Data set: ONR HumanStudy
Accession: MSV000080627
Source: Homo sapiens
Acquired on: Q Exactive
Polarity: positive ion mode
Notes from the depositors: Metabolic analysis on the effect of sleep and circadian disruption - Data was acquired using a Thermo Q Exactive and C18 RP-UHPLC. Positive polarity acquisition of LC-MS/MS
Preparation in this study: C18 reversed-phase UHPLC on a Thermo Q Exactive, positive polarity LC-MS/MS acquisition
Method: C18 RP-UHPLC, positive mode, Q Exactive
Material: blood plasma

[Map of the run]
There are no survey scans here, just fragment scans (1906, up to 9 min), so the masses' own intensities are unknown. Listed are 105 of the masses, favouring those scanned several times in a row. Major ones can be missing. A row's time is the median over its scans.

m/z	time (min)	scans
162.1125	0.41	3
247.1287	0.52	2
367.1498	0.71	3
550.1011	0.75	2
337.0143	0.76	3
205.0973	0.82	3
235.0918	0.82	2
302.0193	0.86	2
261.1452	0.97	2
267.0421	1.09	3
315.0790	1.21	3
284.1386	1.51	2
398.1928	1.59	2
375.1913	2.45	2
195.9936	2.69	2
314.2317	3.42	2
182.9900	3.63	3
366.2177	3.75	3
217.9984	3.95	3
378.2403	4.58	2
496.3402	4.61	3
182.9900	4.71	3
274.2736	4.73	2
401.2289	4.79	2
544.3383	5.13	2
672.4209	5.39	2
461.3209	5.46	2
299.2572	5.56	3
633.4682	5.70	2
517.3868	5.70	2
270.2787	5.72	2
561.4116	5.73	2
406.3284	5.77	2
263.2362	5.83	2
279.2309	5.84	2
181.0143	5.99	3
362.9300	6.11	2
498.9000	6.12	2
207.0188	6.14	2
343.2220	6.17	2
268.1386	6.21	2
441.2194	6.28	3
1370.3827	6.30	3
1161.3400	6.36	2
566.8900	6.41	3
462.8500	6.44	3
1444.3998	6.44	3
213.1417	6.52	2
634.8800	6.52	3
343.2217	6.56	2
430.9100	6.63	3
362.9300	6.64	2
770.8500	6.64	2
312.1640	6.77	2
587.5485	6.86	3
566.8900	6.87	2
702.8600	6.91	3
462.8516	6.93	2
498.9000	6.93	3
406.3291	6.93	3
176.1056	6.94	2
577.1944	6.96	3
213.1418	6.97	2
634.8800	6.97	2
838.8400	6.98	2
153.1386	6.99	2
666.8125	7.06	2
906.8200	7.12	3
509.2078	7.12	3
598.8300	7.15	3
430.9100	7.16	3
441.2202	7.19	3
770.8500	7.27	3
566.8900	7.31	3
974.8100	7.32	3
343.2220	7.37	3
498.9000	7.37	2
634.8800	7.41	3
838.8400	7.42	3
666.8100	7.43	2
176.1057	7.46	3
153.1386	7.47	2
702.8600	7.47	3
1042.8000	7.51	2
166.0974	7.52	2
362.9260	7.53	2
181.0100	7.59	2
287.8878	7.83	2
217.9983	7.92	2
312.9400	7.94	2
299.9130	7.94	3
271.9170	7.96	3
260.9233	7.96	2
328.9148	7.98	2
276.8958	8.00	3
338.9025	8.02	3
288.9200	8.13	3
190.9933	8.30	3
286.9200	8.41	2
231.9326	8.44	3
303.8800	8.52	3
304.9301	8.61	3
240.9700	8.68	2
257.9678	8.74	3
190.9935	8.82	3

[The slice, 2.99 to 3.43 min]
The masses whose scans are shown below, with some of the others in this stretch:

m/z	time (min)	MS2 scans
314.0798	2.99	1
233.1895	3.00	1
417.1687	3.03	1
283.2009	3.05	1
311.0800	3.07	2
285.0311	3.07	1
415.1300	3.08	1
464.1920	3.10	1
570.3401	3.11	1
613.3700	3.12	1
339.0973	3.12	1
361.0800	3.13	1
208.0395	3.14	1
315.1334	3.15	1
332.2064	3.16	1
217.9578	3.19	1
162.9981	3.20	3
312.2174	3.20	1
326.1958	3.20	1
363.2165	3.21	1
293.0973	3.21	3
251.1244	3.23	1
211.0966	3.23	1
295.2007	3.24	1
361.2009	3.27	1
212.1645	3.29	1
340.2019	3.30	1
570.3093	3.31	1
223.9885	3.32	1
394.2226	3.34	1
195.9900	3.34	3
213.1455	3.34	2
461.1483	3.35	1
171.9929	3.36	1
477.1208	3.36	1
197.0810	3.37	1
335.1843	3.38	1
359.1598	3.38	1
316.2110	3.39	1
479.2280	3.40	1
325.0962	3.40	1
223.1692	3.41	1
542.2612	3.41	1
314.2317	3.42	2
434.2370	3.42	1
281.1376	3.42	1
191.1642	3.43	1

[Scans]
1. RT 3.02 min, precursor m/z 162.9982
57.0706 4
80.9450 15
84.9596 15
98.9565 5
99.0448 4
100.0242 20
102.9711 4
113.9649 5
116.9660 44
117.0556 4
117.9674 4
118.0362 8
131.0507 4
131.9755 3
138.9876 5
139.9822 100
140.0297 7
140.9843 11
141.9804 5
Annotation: Likely inorganic or metal-containing ion. A better scan would help confirm this.

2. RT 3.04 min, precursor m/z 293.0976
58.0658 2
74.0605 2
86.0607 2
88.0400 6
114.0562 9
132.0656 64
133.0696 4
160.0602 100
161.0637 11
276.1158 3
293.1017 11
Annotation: Fragments: 160.0602 C6H10NO4+, 132.0656 C5H10NO3+, 88.0400 C3H6NO2+, 86.0607 C4H8NO+. EDTA, C10H16N2O8, [M+H]+, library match (level 2). SMILES O=C(O)CN(CCN(CC(=O)O)CC(=O)O)CC(=O)O. (Organic acids and derivatives > Carboxylic acids and derivatives)

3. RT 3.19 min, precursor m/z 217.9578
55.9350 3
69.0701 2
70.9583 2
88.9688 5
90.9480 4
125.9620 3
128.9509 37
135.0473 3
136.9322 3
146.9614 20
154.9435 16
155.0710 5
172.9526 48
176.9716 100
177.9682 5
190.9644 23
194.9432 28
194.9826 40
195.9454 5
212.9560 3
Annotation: Likely inorganic or metal-containing ion.

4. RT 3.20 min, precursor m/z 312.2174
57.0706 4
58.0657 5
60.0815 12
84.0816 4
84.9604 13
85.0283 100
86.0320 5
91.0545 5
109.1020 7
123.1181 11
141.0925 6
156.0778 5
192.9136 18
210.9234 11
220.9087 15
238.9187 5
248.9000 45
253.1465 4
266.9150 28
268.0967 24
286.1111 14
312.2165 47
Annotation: Assigned ions: 109.1020 C8H13+, 91.0545 C7H7+, 85.0283 C4H5O2+, 60.0815 C3H10N+, 58.0657 C3H8N+, 57.0706 C4H9+. Tentative composition C17H30NO4+.

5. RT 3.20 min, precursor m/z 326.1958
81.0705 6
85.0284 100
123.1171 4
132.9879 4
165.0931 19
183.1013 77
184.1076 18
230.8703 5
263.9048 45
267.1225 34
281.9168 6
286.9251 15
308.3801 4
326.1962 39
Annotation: Mass differences fit C3H9N to 267.1225. Fragment formulas: 267.1225 C14H19O5+, 183.1013 C10H15O3+, 85.0284 C4H5O2+, 81.0705 C6H9+. Tentative composition C17H28NO5+.

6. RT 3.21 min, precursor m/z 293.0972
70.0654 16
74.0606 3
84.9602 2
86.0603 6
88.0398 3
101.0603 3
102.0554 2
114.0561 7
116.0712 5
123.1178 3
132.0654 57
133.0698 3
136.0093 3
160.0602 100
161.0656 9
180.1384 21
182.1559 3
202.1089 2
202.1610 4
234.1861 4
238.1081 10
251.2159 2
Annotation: Assigned product ions: 160.0602 C6H10NO4+, 132.0654 C5H10NO3+, 116.0712 C5H10NO2+, 86.0603 C4H8NO+, 70.0654 C4H8N+. [M+H]+ of C10H16N2O8; best candidate, uncertain: EDTA, O=C(O)CN(CCN(CC(=O)O)CC(=O)O)CC(=O)O. Class: Carboxylic acids and derivatives.
Ranked candidates for C10H16N2O8 [M+H]+: 0.56 EDTA, O=C(O)CN(CCN(CC(=O)O)CC(=O)O)CC(=O)O; 0.44 none of these

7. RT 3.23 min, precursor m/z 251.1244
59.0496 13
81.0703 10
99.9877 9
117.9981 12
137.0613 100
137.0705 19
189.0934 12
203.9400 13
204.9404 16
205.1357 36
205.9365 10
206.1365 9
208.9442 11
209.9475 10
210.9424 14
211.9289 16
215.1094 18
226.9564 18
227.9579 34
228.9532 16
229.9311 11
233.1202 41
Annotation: By mass alone: 81.0703 C6H9+, 59.0496 C3H7O+. No confident formula. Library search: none.

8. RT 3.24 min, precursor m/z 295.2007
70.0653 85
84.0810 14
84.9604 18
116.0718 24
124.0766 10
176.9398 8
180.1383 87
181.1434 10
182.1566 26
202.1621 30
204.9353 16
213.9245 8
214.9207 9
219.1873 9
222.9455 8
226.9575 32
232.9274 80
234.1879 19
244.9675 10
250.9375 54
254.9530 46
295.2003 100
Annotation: By mass alone: 124.0766 C7H10NO+, 84.0810 C5H10N+, 70.0653 C4H8N+. No confident formula. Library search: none.

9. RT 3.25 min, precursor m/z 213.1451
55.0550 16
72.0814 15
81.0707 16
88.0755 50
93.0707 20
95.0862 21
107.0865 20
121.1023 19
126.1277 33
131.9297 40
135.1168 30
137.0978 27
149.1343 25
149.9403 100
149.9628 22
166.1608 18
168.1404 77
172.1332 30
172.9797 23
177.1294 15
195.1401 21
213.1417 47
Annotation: No confident formula. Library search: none.

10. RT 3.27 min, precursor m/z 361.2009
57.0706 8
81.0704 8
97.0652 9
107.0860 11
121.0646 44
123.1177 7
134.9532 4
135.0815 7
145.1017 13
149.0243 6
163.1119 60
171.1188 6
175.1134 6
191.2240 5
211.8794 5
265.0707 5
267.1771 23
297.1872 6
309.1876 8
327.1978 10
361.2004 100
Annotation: [M+H]+ of C21H28O5; best candidate, uncertain: Cortisone, CC12CCC(=O)C=C1CCC1C2C(=O)CC2(C)C1CCC2(O)C(=O)CO.
Ranked candidates for C21H28O5 [M+H]+: 0.53 Cortisone, CC12CCC(=O)C=C1CCC1C2C(=O)CC2(C)C1CCC2(O)C(=O)CO; 0.07 aldosterone hemiacetal, CC12CCC(=O)C=C1CCC1C2C2CC3(C(O)O2)C(C(=O)CO)CCC13; 0.04 Cinerin ii, CC=CCC1=C(C)C(OC(=O)C2C(C=C(C)C(=O)OC)C2(C)C)CC1=O; 0.03 CC12CCC(=O)C=C1CCC1C2C(=O)CC2(CO)C(C(=O)CO)CCC12 (in silico); 0.33 none of these

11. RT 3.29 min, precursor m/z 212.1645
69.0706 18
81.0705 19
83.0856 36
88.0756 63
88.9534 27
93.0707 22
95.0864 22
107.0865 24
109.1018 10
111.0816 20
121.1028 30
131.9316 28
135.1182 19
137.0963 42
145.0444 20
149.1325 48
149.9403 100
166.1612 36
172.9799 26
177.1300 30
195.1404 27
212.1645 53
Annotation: Composition C12H22NO2+; not identified further. A better scan would help confirm this.

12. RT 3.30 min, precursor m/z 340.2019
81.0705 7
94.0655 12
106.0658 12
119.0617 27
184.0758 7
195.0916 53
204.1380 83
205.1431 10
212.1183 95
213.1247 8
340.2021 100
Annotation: Tentative formulas, best first: C20H26N3O2+, score 0.84. If right, neutral C20H25N3O2, [M+H]+. Under C20H26N3O2+: peaks explained: 212.1183 C13H14N3+, 204.1380 C13H18NO+. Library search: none.

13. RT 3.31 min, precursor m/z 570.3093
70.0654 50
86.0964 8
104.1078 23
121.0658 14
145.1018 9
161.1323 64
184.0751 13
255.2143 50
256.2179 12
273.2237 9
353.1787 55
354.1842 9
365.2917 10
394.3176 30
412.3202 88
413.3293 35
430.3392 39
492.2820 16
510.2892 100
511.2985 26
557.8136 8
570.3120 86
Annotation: Mass differences fit C2H4O2 to 510.2892. Peaks explained: 510.2892 C27H44NO6S+, 412.3202 C27H42NO2+, 353.1787 C19H29O4S+, 255.2143 C16H31S+, 161.1323 C12H17+, 70.0654 C4H8N+. Likely formula C29H47NO8S ([M+H]+, ion C29H48NO8S+). Class: Steroids and steroid derivatives.

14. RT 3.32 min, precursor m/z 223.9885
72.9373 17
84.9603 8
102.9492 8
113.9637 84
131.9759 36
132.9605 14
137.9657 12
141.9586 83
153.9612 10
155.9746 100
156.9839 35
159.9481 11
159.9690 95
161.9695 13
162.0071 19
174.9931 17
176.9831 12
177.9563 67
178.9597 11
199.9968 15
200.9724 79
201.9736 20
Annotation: Likely inorganic or metal-containing ion.

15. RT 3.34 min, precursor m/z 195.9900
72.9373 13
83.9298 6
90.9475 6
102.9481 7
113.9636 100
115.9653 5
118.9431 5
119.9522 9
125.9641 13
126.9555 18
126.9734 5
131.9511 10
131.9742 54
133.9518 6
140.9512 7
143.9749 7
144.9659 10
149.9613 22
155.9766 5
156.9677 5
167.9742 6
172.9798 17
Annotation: Likely inorganic or metal-containing ion.

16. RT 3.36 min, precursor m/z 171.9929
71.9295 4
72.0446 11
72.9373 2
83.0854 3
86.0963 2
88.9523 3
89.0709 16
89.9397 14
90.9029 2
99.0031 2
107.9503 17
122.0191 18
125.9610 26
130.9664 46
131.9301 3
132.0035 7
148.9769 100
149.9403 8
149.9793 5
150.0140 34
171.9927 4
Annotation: Likely inorganic or metal-containing ion.

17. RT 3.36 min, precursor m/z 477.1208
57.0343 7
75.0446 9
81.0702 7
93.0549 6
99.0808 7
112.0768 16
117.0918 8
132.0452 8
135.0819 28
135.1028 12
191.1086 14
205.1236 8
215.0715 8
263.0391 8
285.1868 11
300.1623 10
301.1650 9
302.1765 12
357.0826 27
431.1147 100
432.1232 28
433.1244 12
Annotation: Mass differences fit CH2O2 to 431.1147. By mass alone: 117.0918 C6H13O2+, 99.0808 C6H11O+, 81.0702 C6H9+, 75.0446 C3H7O2+, 57.0343 C3H5O+. No confident formula. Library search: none.

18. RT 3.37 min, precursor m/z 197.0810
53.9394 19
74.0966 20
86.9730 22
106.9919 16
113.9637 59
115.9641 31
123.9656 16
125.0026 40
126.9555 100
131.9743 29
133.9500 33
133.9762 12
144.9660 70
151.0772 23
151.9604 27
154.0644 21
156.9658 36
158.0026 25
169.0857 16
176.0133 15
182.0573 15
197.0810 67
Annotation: Reads as calcium adduct ion (CaC5H16N3ONa+).

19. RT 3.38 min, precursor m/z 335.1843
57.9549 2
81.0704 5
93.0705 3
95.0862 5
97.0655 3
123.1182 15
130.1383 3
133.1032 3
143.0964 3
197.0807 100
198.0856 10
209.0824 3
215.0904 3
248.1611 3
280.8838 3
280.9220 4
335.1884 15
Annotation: Tentative composition C17H28NaO5+. A better scan would help confirm this.

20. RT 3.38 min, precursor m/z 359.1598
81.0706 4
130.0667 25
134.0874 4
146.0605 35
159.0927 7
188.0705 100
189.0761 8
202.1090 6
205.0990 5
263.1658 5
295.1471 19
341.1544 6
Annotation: Assigned ions: 188.0705 C11H10NO2+, 159.0927 C10H11N2+, 146.0605 C9H8NO+, 81.0706 C6H9+. Likely formula C19H22N2O5 ([M+H]+, ion C19H23N2O5+). Class: Carboxylic acids and derivatives.
Ranked candidates for C19H22N2O5 [M+H]+: 0.09 O=C(O)C(Cc1c[nH]c2ccccc12)NC(=O)C1CCCCC1C(=O)O (in silico); 0.91 none of these

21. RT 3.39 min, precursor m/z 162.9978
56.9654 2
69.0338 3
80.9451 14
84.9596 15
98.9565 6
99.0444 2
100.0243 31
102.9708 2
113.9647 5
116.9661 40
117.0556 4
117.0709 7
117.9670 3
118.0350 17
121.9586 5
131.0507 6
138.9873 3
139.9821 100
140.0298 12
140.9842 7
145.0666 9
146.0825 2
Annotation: Likely inorganic or metal-containing ion. A better scan would help confirm this.

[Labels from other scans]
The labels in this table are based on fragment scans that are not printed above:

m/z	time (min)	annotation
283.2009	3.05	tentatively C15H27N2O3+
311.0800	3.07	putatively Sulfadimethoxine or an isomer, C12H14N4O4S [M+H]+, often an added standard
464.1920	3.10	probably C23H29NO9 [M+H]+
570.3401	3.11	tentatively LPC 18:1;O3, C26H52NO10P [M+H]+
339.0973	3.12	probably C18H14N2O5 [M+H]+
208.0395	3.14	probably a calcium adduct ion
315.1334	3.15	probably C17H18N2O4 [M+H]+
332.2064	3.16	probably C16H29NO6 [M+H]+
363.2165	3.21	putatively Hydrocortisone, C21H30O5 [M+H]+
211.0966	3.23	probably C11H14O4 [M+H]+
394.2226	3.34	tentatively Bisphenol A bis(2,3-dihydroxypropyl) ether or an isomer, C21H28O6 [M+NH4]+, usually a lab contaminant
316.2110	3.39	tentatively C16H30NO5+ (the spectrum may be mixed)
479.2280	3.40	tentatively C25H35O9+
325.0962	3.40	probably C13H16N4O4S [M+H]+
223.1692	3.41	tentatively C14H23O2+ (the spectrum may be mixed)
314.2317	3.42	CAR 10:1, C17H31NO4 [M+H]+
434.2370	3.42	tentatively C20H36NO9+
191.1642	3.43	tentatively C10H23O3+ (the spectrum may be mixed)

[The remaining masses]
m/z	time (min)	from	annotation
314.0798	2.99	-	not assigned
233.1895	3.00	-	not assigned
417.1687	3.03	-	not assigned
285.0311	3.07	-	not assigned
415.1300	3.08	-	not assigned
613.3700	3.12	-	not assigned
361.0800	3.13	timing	probably [M+Na]+ of the molecule that gives 339.0973 (C18H14N2O5)
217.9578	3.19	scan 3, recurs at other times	probably an inorganic or metal-containing ion (perhaps background, or a peak's tail)
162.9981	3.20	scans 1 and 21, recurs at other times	probably an inorganic or metal-containing ion (perhaps background, or a peak's tail)
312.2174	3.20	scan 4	tentatively C17H30NO4+
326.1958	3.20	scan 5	tentatively C17H28NO5+
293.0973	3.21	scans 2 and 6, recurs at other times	putatively EDTA, C10H16N2O8 [M+H]+, usually a lab contaminant (perhaps background, or a peak's tail)
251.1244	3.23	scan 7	not assigned
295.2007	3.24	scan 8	not assigned
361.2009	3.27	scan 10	tentatively Cortisone, C21H28O5 [M+H]+
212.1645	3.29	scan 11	probably C12H22NO2+
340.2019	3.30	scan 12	not assigned
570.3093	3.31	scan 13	probably C29H47NO8S [M+H]+
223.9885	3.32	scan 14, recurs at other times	probably an inorganic or metal-containing ion (perhaps background, or a peak's tail)
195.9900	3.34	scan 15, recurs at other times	probably an inorganic or metal-containing ion (perhaps background, or a peak's tail)
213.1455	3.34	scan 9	not assigned
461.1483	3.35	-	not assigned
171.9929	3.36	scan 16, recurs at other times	probably an inorganic or metal-containing ion (perhaps background, or a peak's tail)
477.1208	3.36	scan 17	not assigned
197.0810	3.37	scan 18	probably a calcium adduct ion
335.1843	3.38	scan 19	tentatively C17H28NaO5+
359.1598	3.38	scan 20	probably C19H22N2O5 [M+H]+
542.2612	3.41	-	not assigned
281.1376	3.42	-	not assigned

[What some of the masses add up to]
- At 3.12 min, 2 masses probably come from one molecule, C18H14N2O5: 339.0973 [M+H]+ and 361.0800 [M+Na]+.